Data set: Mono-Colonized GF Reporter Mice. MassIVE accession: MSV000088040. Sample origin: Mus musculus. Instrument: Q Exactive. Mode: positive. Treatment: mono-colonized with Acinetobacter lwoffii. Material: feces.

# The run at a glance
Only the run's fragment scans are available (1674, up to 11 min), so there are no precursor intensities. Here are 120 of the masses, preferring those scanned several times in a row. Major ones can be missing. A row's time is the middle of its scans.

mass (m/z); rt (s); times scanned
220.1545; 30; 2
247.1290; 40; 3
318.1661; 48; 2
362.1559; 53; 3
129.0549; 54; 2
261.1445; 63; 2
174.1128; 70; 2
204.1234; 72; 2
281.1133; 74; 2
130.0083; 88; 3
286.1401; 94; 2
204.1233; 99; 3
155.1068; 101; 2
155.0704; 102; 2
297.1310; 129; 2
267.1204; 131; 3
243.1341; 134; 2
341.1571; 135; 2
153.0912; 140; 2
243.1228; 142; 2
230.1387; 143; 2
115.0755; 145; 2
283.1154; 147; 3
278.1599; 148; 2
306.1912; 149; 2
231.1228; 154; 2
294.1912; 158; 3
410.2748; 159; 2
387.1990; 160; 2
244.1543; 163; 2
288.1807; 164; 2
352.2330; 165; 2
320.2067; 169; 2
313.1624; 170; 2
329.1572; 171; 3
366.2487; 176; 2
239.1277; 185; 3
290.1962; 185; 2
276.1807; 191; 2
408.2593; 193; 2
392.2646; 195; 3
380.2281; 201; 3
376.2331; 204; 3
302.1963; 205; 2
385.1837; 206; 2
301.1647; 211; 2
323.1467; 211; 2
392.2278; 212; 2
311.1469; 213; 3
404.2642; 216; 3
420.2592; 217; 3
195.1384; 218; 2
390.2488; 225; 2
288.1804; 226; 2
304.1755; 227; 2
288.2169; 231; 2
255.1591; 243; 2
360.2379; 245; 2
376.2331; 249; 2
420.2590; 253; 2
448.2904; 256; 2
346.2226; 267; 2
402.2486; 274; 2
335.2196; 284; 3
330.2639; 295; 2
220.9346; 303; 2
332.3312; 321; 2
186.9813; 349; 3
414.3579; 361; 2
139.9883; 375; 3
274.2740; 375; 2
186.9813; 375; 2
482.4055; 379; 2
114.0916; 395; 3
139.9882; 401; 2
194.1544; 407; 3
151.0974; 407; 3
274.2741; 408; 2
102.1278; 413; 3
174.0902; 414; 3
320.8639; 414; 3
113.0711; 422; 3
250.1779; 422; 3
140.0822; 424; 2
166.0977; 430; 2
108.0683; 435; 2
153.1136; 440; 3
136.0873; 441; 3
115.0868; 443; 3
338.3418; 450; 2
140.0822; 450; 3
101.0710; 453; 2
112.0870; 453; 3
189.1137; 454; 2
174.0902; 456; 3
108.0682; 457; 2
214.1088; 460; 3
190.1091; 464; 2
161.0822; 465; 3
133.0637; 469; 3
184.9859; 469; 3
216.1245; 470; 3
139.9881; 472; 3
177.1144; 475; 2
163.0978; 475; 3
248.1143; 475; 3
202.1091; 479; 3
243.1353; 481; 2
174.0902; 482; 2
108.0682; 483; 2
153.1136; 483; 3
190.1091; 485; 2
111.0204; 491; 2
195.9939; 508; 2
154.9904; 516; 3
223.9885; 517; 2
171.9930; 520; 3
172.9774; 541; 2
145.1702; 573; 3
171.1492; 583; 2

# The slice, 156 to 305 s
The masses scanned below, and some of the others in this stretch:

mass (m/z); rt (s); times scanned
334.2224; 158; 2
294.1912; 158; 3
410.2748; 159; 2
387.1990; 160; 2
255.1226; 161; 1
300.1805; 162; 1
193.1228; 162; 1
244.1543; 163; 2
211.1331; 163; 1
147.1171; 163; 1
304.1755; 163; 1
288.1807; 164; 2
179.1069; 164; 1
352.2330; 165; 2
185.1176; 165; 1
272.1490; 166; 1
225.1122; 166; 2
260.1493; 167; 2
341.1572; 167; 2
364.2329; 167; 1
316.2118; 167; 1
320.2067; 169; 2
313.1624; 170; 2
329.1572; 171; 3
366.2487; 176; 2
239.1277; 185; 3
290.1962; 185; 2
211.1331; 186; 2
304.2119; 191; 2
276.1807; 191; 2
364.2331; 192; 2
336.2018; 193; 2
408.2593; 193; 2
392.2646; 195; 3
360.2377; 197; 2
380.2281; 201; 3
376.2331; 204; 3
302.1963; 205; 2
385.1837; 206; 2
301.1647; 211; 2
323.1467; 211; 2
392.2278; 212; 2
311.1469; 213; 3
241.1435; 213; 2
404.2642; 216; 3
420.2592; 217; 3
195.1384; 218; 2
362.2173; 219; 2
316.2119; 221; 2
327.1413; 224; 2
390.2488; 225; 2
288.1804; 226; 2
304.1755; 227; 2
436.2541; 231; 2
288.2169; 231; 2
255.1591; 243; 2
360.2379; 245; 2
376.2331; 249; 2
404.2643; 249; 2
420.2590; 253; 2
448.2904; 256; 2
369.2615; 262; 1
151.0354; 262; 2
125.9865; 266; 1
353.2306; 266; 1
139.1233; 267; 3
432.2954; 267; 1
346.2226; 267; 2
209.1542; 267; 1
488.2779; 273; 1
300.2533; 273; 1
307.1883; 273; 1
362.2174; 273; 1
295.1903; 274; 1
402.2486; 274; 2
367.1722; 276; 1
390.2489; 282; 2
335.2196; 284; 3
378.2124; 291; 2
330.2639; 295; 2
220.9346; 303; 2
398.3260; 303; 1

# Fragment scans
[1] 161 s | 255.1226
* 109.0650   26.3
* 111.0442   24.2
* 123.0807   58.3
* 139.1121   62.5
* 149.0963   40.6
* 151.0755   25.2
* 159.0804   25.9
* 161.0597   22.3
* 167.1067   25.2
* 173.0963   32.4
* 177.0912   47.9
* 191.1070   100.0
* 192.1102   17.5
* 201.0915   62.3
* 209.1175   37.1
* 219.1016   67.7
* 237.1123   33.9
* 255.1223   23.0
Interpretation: The ion is C13H19O5+. Confidence 1.00.
Assigned peaks: 255.1223 = C13H19O5+ (precursor); 237.1123 = C13H17O4+ (loss of H2O); 219.1016 = C13H15O3+ (loss of 2 H2O); 209.1175 = C12H17O3+ (loss of CH2O2); 201.0915 = C13H13O2+ (loss of 3 H2O); 191.1070 = C12H15O2+ (loss of CH2O2 + H2O); 177.0912 = C11H13O2+ (loss of C2H6O3); 173.0963 = C12H13O+; 167.1067 = C10H15O2+ (loss of C3H4O3); 161.0597 = C10H9O2+; 159.0804 = C11H11O+; 151.0755 = C9H11O2+; 149.0963 = C10H13O+; 139.1121 = C9H15O+; 111.0442 = C6H7O2+; 109.0650 = C7H9O+

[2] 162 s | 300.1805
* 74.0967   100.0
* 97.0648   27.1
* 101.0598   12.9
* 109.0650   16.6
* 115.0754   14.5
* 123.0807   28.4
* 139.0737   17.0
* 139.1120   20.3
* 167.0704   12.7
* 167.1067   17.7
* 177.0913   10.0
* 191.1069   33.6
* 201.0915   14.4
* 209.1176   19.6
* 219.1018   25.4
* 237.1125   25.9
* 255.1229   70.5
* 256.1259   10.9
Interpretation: The ion is C15H26NO5+. Confidence 0.98.
Assigned peaks: 255.1229 = C13H19O5+ (loss of C2H7N); 237.1125 = C13H17O4+; 219.1018 = C13H15O3+; 209.1176 = C12H17O3+ (loss of C3H9NO2); 201.0915 = C13H13O2+; 191.1069 = C12H15O2+; 167.1067 = C10H15O2+; 167.0704 = C9H11O3+; 139.1120 = C9H15O+; 115.0754 = C6H11O2+; 109.0650 = C7H9O+; 101.0598 = C5H9O2+; 97.0648 = C6H9O+

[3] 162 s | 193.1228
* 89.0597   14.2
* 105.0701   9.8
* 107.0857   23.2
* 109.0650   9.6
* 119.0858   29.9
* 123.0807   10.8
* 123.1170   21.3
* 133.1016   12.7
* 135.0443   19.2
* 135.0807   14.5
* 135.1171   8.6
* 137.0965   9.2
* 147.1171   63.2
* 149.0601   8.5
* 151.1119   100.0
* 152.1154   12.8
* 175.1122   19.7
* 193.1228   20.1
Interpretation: The ion is C12H17O2+. Confidence 1.00.
Assigned peaks: 193.1228 = C12H17O2+ (precursor); 175.1122 = C12H15O+ (loss of H2O); 151.1119 = C10H15O+ (loss of C2H2O); 149.0601 = C9H9O2+ (loss of C3H8); 147.1171 = C11H15+ (loss of CH2O2); 137.0965 = C9H13O+ (loss of C3H4O); 135.1171 = C10H15+ (loss of C2H2O2); 135.0807 = C9H11O+ (loss of C3H6O); 135.0443 = C8H7O2+ (loss of C4H10); 133.1016 = C10H13+ (loss of C2H4O2); 123.1170 = C9H15+ (loss of C3H2O2); 119.0858 = C9H11+ (loss of C3H6O2); 109.0650 = C7H9O+ (loss of C5H8O); 107.0857 = C8H11+ (loss of C4H6O2); 105.0701 = C8H9+ (loss of C4H8O2)

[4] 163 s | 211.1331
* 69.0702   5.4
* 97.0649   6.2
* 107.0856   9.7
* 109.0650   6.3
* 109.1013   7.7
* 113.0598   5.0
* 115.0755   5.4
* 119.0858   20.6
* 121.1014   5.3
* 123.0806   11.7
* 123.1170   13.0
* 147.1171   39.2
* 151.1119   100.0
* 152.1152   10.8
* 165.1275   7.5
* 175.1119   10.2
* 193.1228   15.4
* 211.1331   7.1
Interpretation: The ion is C12H19O3+. Confidence 1.00.
Assigned peaks: 211.1331 = C12H19O3+ (precursor); 193.1228 = C12H17O2+ (loss of H2O); 175.1119 = C12H15O+ (loss of 2 H2O); 165.1275 = C11H17O+ (loss of CH2O2); 151.1119 = C10H15O+ (loss of C2H4O2); 147.1171 = C11H15+ (loss of CH2O2 + H2O); 123.1170 = C9H15+ (loss of C3H4O3); 121.1014 = C9H13+ (loss of C3H6O3); 119.0858 = C9H11+ (loss of C3H8O3); 115.0755 = C6H11O2+ (loss of C6H8O); 113.0598 = C6H9O2+ (loss of C6H10O); 109.1013 = C8H13+; 109.0650 = C7H9O+; 107.0856 = C8H11+; 97.0649 = C6H9O+; 69.0702 = C5H9+

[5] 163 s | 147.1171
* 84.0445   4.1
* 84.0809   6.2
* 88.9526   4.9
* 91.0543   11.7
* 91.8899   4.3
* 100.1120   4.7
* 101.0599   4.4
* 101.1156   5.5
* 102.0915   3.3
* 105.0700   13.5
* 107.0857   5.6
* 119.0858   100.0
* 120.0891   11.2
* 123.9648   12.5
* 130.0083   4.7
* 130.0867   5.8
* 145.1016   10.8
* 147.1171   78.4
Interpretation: The ion is C11H15+. Confidence 0.99.
Assigned peaks: 147.1171 = C11H15+ (precursor); 119.0858 = C9H11+ (loss of C2H4); 107.0857 = C8H11+ (loss of C3H4); 105.0700 = C8H9+ (loss of C3H6); 91.0543 = C7H7+ (loss of C4H8)

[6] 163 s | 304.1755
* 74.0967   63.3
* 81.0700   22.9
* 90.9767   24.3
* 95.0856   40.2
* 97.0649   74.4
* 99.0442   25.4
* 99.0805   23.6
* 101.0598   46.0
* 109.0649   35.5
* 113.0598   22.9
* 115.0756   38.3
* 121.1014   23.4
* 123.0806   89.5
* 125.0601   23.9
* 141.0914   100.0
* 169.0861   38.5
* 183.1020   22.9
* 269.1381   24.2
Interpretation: The ion is C14H26NO6+. Confidence 0.97.
Assigned peaks: 269.1381 = C14H21O5+ (loss of H2O + NH3); 183.1020 = C10H15O3+; 169.0861 = C9H13O3+; 141.0914 = C8H13O2+; 125.0601 = C7H9O2+; 121.1014 = C9H13+; 115.0756 = C6H11O2+; 113.0598 = C6H9O2+; 109.0649 = C7H9O+; 101.0598 = C5H9O2+; 99.0805 = C6H11O+; 99.0442 = C5H7O2+; 97.0649 = C6H9O+; 95.0856 = C7H11+; 81.0700 = C6H9+

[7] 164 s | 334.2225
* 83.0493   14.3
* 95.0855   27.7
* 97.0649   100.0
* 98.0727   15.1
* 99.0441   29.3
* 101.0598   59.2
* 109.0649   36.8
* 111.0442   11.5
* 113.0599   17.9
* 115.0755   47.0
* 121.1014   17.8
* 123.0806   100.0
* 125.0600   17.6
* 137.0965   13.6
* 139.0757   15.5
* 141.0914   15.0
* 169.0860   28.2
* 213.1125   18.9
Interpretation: C16H32NO6+; most likely C16H28O6 as [M+NH4]+. No structure assigned. Confidence 0.92.
Assigned peaks: 169.0860 = C9H13O3+; 141.0914 = C8H13O2+; 139.0757 = C8H11O2+; 137.0965 = C9H13O+; 125.0600 = C7H9O2+; 121.1014 = C9H13+; 115.0755 = C6H11O2+; 113.0599 = C6H9O2+; 111.0442 = C6H7O2+; 109.0649 = C7H9O+; 101.0598 = C5H9O2+; 99.0441 = C5H7O2+; 97.0649 = C6H9O+; 95.0855 = C7H11+; 83.0493 = C5H7O+

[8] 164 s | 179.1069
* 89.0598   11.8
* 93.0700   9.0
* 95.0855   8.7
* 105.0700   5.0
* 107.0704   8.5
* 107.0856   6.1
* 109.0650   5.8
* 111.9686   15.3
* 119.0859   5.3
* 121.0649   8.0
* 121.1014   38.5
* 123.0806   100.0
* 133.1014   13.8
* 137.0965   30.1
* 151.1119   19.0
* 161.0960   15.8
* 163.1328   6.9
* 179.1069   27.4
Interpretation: The ion is C11H15O2+. Confidence 1.00.
Assigned peaks: 179.1069 = C11H15O2+ (precursor); 161.0960 = C11H13O+ (loss of H2O); 151.1119 = C10H15O+ (loss of CO); 137.0965 = C9H13O+ (loss of C2H2O); 133.1014 = C10H13+ (loss of CH2O2); 121.1014 = C9H13+ (loss of C2H2O2); 121.0649 = C8H9O+ (loss of C3H6O); 119.0859 = C9H11+ (loss of C2H4O2); 109.0650 = C7H9O+ (loss of C4H6O); 107.0856 = C8H11+ (loss of C3H4O2); 105.0700 = C8H9+ (loss of C3H6O2); 95.0855 = C7H11+ (loss of C4H4O2); 93.0700 = C7H9+ (loss of C4H6O2)

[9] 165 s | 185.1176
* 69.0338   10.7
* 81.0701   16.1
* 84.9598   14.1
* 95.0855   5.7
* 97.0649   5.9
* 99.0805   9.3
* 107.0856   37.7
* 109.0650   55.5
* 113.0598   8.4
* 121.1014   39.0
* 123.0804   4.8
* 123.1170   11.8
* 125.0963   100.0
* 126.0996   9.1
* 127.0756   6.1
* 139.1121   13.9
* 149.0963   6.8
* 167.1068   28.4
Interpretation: C10H17O3+; most likely C10H16O3 as [M+H]+. No structure assigned. Confidence 0.72.
Assigned peaks: 167.1068 = C10H15O2+ (loss of H2O); 149.0963 = C10H13O+ (loss of 2 H2O); 139.1121 = C9H15O+ (loss of CH2O2); 127.0756 = C7H11O2+ (loss of C3H6O); 125.0963 = C8H13O+ (loss of C2H4O2); 123.1170 = C9H15+ (loss of CH2O3); 121.1014 = C9H13+ (loss of CH2O2 + H2O); 113.0598 = C6H9O2+ (loss of C4H8O); 109.0650 = C7H9O+ (loss of C3H8O2); 107.0856 = C8H11+ (loss of C2H6O3); 99.0805 = C6H11O+ (loss of C4H6O2); 97.0649 = C6H9O+ (loss of C4H8O2); 95.0855 = C7H11+ (loss of C3H6O3); 81.0701 = C6H9+; 69.0338 = C4H5O+

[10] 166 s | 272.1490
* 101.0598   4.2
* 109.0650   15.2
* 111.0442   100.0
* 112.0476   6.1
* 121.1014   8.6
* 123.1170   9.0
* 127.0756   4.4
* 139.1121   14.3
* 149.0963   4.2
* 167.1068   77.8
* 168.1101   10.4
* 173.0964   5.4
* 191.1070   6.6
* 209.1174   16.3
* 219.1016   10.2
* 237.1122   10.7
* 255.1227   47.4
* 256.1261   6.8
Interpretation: C13H22NO5+; most likely C13H18O5 as [M+NH4]+. No structure assigned. Confidence 0.99.
Assigned peaks: 255.1227 = C13H19O5+ (loss of NH3); 237.1122 = C13H17O4+ (loss of H2O + NH3); 219.1016 = C13H15O3+ (loss of 2 H2O + NH3); 209.1174 = C12H17O3+ (loss of CH5NO2); 191.1070 = C12H15O2+; 173.0964 = C12H13O+; 167.1068 = C10H15O2+; 149.0963 = C10H13O+; 139.1121 = C9H15O+; 127.0756 = C7H11O2+; 123.1170 = C9H15+; 121.1014 = C9H13+; 111.0442 = C6H7O2+; 109.0650 = C7H9O+; 101.0598 = C5H9O2+

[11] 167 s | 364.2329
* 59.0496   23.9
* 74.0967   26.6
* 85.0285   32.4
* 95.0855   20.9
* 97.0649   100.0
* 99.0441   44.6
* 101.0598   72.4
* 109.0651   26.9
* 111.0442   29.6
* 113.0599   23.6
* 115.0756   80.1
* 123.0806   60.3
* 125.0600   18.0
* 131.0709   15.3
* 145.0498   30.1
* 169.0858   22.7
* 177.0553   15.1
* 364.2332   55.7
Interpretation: The ion is C17H34NO7+. Confidence 0.99.
Assigned peaks: 364.2332 = C17H34NO7+ (precursor); 177.0553 = C10H9O3+; 169.0858 = C9H13O3+; 145.0498 = C6H9O4+; 131.0709 = C6H11O3+; 125.0600 = C7H9O2+; 115.0756 = C6H11O2+; 113.0599 = C6H9O2+; 111.0442 = C6H7O2+; 109.0651 = C7H9O+; 101.0598 = C5H9O2+; 99.0441 = C5H7O2+; 97.0649 = C6H9O+; 95.0855 = C7H11+; 85.0285 = C4H5O2+; 59.0496 = C3H7O+

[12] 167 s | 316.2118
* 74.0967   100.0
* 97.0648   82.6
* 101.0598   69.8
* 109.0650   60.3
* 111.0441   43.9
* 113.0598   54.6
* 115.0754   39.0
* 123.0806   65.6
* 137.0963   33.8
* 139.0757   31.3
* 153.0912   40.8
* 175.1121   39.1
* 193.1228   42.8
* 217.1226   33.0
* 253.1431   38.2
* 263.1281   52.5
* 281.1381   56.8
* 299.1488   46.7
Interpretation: The ion is C16H30NO5+. Another ion of the same compound would help confirm this. Confidence 0.95.
Assigned peaks: 253.1431 = C14H21O4+; 217.1226 = C14H17O2+; 153.0912 = C9H13O2+; 139.0757 = C8H11O2+; 137.0963 = C9H13O+; 115.0754 = C6H11O2+; 113.0598 = C6H9O2+; 111.0441 = C6H7O2+; 109.0650 = C7H9O+; 101.0598 = C5H9O2+; 97.0648 = C6H9O+; 74.0967 = C4H12N+

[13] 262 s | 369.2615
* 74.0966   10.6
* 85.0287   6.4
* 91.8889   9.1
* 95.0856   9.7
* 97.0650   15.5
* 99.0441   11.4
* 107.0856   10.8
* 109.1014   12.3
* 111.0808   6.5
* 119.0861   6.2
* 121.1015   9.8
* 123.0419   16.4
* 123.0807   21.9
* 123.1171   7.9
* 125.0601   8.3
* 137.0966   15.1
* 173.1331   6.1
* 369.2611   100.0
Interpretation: Small ions: 173.1331 C13H17+, 137.0966 C9H13O+, 125.0601 C7H9O2+, 123.1171 C9H15+, 121.1015 C9H13+, 119.0861 C9H11+, 111.0808 C7H11O+, 109.1014 C8H13+, 107.0856 C8H11+, 97.0650 C6H9O+, 95.0856 C7H11+, 85.0287 C4H5O2+, 74.0966 C4H12N+. Formula: undetermined. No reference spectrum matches.

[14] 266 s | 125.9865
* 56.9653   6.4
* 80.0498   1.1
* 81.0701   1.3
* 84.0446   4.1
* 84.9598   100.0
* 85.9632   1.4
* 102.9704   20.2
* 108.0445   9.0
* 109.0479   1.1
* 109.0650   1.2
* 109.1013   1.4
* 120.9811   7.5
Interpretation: Probably not a sample metabolite as such: calcium adduct ion, CaC3H4NO2+. Confidence 0.65.

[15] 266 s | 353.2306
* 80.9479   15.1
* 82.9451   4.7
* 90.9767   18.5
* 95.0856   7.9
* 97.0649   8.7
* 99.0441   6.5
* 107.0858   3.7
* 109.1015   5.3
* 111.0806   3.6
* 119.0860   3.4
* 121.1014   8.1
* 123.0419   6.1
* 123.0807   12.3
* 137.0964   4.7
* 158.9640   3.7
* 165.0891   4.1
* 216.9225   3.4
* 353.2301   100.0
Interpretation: Small ions: 137.0964 C9H13O+, 121.1014 C9H13+, 119.0860 C9H11+, 111.0806 C7H11O+, 109.1015 C8H13+, 107.0858 C8H11+, 99.0441 C5H7O2+, 97.0649 C6H9O+, 95.0856 C7H11+. Formula: undetermined. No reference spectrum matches.

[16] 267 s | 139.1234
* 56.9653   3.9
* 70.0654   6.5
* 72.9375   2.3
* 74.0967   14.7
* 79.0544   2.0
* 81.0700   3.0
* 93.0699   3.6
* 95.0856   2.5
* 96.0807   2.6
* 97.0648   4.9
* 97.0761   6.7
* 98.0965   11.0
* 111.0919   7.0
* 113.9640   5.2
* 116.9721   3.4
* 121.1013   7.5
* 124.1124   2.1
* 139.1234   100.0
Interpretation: Tentative composition C8H15N2+. The call may need more than this one scan. Confidence 0.80.
Assigned peaks: 139.1234 = C8H15N2+ (precursor); 111.0919 = C6H11N2+ (loss of C2H4); 98.0965 = C6H12N+ (loss of C2H3N); 97.0761 = C5H9N2+ (loss of C3H6); 96.0807 = C6H10N+ (loss of C2H5N); 95.0856 = C7H11+ (loss of CH4N2); 93.0699 = C7H9+ (loss of CH6N2); 81.0700 = C6H9+ (loss of C2H6N2); 79.0544 = C6H7+ (loss of C2H8N2); 74.0967 = C4H12N+ (loss of C4H3N); 70.0654 = C4H8N+ (loss of C4H7N)

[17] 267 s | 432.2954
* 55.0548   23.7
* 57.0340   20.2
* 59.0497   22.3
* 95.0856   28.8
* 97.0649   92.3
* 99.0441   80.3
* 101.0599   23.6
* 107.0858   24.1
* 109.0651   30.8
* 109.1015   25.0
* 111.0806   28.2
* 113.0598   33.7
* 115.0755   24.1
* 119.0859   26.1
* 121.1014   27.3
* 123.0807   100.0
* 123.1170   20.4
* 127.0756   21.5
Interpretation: C22H42NO7+; most likely C22H38O7 as [M+NH4]+. No structure assigned. Confidence 0.86.
Assigned peaks: 127.0756 = C7H11O2+; 123.1170 = C9H15+; 121.1014 = C9H13+; 119.0859 = C9H11+; 115.0755 = C6H11O2+; 113.0598 = C6H9O2+; 111.0806 = C7H11O+; 109.1015 = C8H13+; 109.0651 = C7H9O+; 107.0858 = C8H11+; 101.0599 = C5H9O2+; 99.0441 = C5H7O2+; 97.0649 = C6H9O+; 95.0856 = C7H11+; 59.0497 = C3H7O+; 57.0340 = C3H5O+; 55.0548 = C4H7+

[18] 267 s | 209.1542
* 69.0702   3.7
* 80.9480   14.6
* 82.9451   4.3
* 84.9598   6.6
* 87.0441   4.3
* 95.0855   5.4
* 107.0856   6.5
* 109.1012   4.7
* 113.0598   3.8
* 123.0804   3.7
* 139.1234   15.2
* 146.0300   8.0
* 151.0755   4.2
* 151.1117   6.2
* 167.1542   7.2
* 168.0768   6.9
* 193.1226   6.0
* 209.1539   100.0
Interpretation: Tentative composition C13H21O2+. Confidence 0.87.
Possible structures for C13H20O2 [M+H]+ (probability): CC(=O)C=CC12OC1(C)CCCC2(C)C: 0.46; not listed: 0.54
Assigned peaks: 209.1539 = C13H21O2+ (precursor); 193.1226 = C12H17O2+ (loss of CH4); 151.1117 = C10H15O+ (loss of C3H6O); 151.0755 = C9H11O2+ (loss of C4H10); 113.0598 = C6H9O2+ (loss of C7H12); 109.1012 = C8H13+; 107.0856 = C8H11+; 95.0855 = C7H11+; 87.0441 = C4H7O2+; 69.0702 = C5H9+

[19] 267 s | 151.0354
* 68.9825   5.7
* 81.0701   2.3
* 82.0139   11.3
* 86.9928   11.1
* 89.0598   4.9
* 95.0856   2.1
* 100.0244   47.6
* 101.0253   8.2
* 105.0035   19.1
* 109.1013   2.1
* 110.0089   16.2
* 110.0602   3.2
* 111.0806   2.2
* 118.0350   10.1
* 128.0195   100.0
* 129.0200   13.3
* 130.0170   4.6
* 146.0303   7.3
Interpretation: Probably not a sample metabolite as such: magnesium adduct ion, MgC5H7N2O2+. Confidence 0.79.

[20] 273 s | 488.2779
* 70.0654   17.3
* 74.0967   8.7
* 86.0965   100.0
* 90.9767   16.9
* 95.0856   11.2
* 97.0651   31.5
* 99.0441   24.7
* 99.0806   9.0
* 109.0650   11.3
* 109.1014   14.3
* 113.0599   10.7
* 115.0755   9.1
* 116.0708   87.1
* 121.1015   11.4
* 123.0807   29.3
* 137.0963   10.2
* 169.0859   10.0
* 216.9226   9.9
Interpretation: Tentative composition C26H38N3O6+. Confidence 0.79. Class: Carboxylic acids and derivatives. A better scan would help confirm this.
Assigned peaks: 169.0859 = C9H13O3+; 137.0963 = C9H13O+; 121.1015 = C9H13+; 116.0708 = C5H10NO2+; 115.0755 = C6H11O2+; 113.0599 = C6H9O2+; 109.1014 = C8H13+; 109.0650 = C7H9O+; 99.0806 = C6H11O+; 99.0441 = C5H7O2+; 97.0651 = C6H9O+; 95.0856 = C7H11+; 86.0965 = C5H12N+; 74.0967 = C4H12N+; 70.0654 = C4H8N+

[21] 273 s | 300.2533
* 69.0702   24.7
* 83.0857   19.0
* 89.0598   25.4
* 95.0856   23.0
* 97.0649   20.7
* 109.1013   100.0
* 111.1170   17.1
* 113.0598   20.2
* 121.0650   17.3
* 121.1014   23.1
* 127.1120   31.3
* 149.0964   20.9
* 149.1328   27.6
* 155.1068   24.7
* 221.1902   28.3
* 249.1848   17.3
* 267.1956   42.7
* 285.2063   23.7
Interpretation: C17H34NO3+; most likely C17H30O3 as [M+NH4]+. No structure assigned. Confidence 0.75.
Assigned peaks: 221.1902 = C15H25O+; 155.1068 = C9H15O2+; 149.1328 = C11H17+; 149.0964 = C10H13O+; 127.1120 = C8H15O+; 121.1014 = C9H13+; 121.0650 = C8H9O+; 113.0598 = C6H9O2+; 111.1170 = C8H15+; 109.1013 = C8H13+; 97.0649 = C6H9O+; 95.0856 = C7H11+; 83.0857 = C6H11+; 69.0702 = C5H9+

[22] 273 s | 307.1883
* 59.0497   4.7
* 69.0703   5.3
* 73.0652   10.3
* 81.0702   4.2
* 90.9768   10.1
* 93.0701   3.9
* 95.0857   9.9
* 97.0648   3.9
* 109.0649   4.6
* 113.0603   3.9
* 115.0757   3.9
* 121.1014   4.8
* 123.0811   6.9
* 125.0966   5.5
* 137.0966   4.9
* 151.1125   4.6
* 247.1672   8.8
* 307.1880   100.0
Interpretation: Tentative composition C16H28NaO4+. Confidence 0.61.
Assigned peaks: 307.1880 = C16H28NaO4+ (precursor); 247.1672 = C14H24NaO2+ (loss of C2H4O2); 151.1125 = C10H15O+; 137.0966 = C9H13O+; 125.0966 = C8H13O+; 121.1014 = C9H13+; 115.0757 = C6H11O2+; 113.0603 = C6H9O2+; 109.0649 = C7H9O+; 97.0648 = C6H9O+; 95.0857 = C7H11+; 93.0701 = C7H9+; 81.0702 = C6H9+; 73.0652 = C4H9O+; 69.0703 = C5H9+; 59.0497 = C3H7O+

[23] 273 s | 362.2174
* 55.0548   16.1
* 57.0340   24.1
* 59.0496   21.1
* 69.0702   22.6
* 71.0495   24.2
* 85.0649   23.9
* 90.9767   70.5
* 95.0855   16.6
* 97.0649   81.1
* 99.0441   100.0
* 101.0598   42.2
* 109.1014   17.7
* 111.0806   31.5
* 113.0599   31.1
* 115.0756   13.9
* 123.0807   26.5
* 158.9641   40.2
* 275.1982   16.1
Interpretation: C17H32NO7+; most likely C17H28O7 as [M+NH4]+. No structure assigned. Confidence 0.89.
Assigned peaks: 115.0756 = C6H11O2+; 113.0599 = C6H9O2+; 111.0806 = C7H11O+; 109.1014 = C8H13+; 101.0598 = C5H9O2+; 99.0441 = C5H7O2+; 97.0649 = C6H9O+; 95.0855 = C7H11+; 85.0649 = C5H9O+; 71.0495 = C4H7O+; 69.0702 = C5H9+; 59.0496 = C3H7O+; 57.0340 = C3H5O+; 55.0548 = C4H7+

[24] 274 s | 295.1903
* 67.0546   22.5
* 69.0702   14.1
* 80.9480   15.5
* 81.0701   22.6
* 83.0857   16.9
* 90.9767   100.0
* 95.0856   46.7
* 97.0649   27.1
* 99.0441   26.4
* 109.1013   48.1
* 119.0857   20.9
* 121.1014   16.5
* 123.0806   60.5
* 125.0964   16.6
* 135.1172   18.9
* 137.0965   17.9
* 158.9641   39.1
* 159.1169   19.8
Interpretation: Tentative composition C17H27O4+. Confidence 0.76.
Assigned peaks: 159.1169 = C12H15+; 137.0965 = C9H13O+; 135.1172 = C10H15+; 125.0964 = C8H13O+; 121.1014 = C9H13+; 119.0857 = C9H11+; 109.1013 = C8H13+; 99.0441 = C5H7O2+; 97.0649 = C6H9O+; 95.0856 = C7H11+; 83.0857 = C6H11+; 81.0701 = C6H9+; 69.0702 = C5H9+; 67.0546 = C5H7+

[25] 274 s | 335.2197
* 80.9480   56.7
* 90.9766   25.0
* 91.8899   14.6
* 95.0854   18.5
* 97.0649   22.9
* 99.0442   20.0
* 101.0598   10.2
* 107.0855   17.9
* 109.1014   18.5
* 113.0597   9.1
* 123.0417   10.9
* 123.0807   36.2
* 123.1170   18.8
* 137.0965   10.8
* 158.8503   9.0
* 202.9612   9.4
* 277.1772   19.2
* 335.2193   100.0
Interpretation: C18H32NaO4+; most likely C18H32O4 as [M+Na]+. No structure assigned. A better scan would help confirm this. Confidence 0.86.
Assigned peaks: 335.2193 = C18H32NaO4+ (precursor); 277.1772 = C15H26NaO3+ (loss of C3H6O); 137.0965 = C9H13O+; 123.1170 = C9H15+; 123.0417 = C5H8NaO2+; 113.0597 = C6H9O2+; 109.1014 = C8H13+; 107.0855 = C8H11+; 101.0598 = C5H9O2+; 99.0442 = C5H7O2+; 97.0649 = C6H9O+; 95.0854 = C7H11+

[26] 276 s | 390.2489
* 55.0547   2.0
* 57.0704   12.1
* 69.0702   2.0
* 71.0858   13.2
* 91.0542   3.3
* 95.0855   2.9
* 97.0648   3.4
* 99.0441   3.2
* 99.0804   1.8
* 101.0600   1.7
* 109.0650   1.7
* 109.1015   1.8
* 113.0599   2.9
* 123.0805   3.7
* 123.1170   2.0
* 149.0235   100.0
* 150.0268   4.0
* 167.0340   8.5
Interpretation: Tentative composition C19H36NO7+. A better scan would help confirm this. Confidence 0.80.
Assigned peaks: 167.0340 = C8H7O4+; 149.0235 = C8H5O3+; 71.0858 = C5H11+; 57.0704 = C4H9+

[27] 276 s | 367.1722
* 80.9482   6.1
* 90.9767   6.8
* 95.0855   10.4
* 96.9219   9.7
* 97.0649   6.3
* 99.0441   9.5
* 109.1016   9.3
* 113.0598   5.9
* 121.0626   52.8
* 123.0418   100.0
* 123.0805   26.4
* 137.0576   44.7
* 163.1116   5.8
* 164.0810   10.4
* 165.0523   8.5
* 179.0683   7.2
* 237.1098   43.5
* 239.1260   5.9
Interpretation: Comes out with scan 23, and together they fit one molecule, C17H28O7, as [M+NH4]+ there and [M+Na]+ here. So this ion is probably C17H28NaO7+.
Assigned peaks: 239.1260 = C11H20NaO4+; 237.1098 = C11H18NaO4+; 179.0683 = C8H12NaO3+; 165.0523 = C7H10NaO3+; 163.1116 = C11H15O+; 137.0576 = C6H10NaO2+; 123.0418 = C5H8NaO2+; 121.0626 = C6H10NaO+; 113.0598 = C6H9O2+; 109.1016 = C8H13+; 99.0441 = C5H7O2+; 97.0649 = C6H9O+; 95.0855 = C7H11+

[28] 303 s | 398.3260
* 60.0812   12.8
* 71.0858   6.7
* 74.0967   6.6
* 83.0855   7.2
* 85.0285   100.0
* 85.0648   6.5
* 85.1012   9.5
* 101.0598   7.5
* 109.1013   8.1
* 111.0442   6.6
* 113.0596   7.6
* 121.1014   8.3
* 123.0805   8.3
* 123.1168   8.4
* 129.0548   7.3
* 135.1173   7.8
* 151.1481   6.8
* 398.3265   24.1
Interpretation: CAR 16:1, C23H43NO4, [M+H]+; acylcarnitine by its class-specific fragments. The chain is known only by its carbons and double bonds.
Assigned peaks: 398.3265 = C23H44NO4+ (precursor); 151.1481 = C11H19+; 135.1173 = C10H15+; 129.0548 = C6H9O3+; 123.1168 = C9H15+; 121.1014 = C9H13+; 113.0596 = C6H9O2+; 111.0442 = C6H7O2+; 109.1013 = C8H13+; 101.0598 = C5H9O2+; 85.1012 = C6H13+; 85.0648 = C5H9O+; 85.0285 = C4H5O2+; 83.0855 = C6H11+; 74.0967 = C4H12N+; 71.0858 = C5H11+; 60.0812 = C3H10N+

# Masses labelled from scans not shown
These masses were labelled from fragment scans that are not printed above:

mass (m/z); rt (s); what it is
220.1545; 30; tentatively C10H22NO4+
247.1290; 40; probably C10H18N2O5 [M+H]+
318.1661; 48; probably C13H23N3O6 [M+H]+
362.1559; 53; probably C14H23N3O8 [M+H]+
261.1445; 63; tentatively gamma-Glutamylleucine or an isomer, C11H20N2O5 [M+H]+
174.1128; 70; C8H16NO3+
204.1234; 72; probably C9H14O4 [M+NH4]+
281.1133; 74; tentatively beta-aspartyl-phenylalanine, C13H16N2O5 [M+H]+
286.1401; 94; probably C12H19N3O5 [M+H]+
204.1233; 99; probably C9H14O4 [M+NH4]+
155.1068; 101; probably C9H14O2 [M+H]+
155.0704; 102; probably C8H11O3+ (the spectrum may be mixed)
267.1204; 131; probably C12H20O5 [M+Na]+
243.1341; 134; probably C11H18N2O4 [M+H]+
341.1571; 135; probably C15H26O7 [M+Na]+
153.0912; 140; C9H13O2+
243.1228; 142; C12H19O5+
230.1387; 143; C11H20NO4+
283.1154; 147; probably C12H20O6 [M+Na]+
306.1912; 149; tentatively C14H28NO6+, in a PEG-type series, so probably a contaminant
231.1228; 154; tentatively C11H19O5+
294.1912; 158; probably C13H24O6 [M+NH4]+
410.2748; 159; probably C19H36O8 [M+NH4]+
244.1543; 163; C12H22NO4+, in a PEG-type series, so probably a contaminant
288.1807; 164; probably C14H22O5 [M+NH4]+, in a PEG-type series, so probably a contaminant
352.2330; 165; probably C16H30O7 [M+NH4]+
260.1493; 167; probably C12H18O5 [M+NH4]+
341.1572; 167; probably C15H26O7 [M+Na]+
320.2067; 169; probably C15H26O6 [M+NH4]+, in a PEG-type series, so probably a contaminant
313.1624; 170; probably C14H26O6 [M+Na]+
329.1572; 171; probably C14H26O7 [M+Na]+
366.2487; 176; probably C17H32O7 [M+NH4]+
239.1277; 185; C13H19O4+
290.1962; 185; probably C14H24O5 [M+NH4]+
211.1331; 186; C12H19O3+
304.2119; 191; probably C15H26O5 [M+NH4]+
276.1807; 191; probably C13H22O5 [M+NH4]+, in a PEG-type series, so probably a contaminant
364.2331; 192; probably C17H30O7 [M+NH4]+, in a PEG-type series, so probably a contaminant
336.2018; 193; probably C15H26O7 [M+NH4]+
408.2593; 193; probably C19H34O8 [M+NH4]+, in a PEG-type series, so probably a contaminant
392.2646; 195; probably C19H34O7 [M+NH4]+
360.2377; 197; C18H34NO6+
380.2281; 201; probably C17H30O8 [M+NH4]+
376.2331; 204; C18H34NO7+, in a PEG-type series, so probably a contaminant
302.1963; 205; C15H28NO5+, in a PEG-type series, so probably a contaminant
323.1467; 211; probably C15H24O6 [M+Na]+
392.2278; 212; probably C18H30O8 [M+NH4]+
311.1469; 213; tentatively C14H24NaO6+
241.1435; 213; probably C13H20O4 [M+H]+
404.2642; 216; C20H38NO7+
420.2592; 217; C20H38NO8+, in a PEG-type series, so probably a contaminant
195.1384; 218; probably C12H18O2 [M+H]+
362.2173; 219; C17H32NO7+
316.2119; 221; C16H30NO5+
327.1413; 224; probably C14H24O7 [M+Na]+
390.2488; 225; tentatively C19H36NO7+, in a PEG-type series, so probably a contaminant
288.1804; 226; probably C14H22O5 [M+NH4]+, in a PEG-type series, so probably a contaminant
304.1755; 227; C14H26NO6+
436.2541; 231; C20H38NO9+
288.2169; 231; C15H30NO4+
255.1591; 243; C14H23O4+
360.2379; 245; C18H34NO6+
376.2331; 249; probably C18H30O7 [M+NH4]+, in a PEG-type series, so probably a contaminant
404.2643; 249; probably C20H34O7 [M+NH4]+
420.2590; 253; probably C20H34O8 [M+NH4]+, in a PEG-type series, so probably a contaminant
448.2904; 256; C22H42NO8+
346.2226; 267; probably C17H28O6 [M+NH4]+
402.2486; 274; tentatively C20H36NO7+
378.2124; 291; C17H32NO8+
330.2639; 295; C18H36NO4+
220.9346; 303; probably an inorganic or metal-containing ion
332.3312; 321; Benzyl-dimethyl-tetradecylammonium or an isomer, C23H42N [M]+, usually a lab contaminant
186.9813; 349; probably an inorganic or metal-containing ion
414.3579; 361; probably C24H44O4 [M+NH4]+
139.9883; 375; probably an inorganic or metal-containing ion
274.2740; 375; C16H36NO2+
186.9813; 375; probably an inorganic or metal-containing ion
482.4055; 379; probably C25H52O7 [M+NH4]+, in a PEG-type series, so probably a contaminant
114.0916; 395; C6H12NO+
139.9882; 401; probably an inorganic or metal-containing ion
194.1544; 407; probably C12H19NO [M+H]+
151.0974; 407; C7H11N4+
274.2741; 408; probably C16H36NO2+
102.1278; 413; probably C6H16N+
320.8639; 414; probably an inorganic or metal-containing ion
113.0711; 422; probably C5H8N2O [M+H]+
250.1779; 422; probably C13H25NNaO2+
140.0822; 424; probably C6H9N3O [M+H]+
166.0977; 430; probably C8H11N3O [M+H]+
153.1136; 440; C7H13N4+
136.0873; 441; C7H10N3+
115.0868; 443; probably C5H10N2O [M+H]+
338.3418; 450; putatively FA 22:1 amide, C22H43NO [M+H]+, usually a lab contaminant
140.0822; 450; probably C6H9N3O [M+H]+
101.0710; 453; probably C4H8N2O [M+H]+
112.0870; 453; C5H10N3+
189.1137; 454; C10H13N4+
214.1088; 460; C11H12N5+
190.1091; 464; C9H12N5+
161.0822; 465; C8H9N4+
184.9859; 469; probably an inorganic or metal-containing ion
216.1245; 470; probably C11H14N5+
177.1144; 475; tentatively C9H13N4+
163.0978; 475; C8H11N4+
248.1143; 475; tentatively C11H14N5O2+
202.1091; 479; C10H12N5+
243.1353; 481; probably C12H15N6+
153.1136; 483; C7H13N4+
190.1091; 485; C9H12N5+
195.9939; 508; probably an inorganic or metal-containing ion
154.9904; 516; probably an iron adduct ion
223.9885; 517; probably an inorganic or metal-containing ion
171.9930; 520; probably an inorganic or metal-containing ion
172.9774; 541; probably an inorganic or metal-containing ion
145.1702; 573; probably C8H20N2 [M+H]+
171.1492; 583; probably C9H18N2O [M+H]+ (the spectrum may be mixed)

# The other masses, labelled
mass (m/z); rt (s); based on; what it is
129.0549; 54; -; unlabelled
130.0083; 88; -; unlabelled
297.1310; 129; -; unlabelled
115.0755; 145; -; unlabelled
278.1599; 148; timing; probably [M+NH4]+ of the molecule that gives 283.1154 (C12H20O6)
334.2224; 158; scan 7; probably C16H28O6 [M+NH4]+
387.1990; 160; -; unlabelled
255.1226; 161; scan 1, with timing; probably [M+H]+ of the molecule that gives 272.1490 (C13H18O5)
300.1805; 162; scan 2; C15H26NO5+
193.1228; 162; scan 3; C12H17O2+
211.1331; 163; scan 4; C12H19O3+
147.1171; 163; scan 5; C11H15+
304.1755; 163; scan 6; C14H26NO6+
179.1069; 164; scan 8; C11H15O2+
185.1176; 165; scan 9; probably C10H16O3 [M+H]+
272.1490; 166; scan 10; probably C13H18O5 [M+NH4]+
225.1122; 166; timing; probably [M+H-H2O]+ of the molecule that gives 260.1493 (C12H18O5)
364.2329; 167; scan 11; C17H34NO7+, in a PEG-type series, so probably a contaminant
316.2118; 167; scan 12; probably C16H30NO5+
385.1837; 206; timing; probably [M+Na]+ of the molecule that gives 380.2281 (C17H30O8)
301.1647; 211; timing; probably [M+H]+ of the molecule that gives 323.1467 (C15H24O6)
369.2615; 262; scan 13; unlabelled
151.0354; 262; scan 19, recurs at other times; probably a magnesium adduct ion (perhaps background, or a peak's tail)
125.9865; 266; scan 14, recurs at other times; probably a calcium adduct ion (perhaps background, or a peak's tail)
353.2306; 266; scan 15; unlabelled
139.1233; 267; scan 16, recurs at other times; tentatively C8H15N2+ (perhaps background, or a peak's tail)
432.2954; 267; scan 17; probably C22H38O7 [M+NH4]+
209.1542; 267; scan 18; tentatively C13H21O2+
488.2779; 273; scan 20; tentatively C26H38N3O6+
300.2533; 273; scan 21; probably C17H30O3 [M+NH4]+
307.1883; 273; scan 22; tentatively C16H28NaO4+
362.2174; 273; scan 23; probably C17H28O7 [M+NH4]+
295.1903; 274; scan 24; tentatively C17H27O4+
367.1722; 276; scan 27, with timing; probably [M+Na]+ of the molecule that gives 362.2174 (C17H28O7)
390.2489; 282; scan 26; tentatively C19H36NO7+
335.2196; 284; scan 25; probably C18H32O4 [M+Na]+
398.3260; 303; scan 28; CAR 16:1, C23H43NO4 [M+H]+
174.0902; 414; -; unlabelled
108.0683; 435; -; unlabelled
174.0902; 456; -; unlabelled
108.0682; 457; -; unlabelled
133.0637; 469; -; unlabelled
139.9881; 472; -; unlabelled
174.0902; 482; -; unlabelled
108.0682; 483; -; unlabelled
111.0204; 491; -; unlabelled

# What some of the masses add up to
- At 147 s, 2 masses probably come from one molecule, C12H20O6: 283.1154 [M+Na]+ and 278.1599 [M+NH4]+.
- At 166 s, 2 masses probably come from one molecule, C13H18O5: 272.1490 [M+NH4]+ and 255.1226 [M+H]+.
- At 167 s, 2 masses probably come from one molecule, C12H18O5: 260.1493 [M+NH4]+ and 225.1122 [M+H-H2O]+.
- At 201 s, 2 masses probably come from one molecule, C17H30O8: 380.2281 [M+NH4]+ and 385.1837 [M+Na]+.
- At 211 s, 2 masses probably come from one molecule, C15H24O6: 323.1467 [M+Na]+ and 301.1647 [M+H]+.
- At 273 s, 2 masses probably come from one molecule, C17H28O7: 362.2174 [M+NH4]+ and 367.1722 [M+Na]+.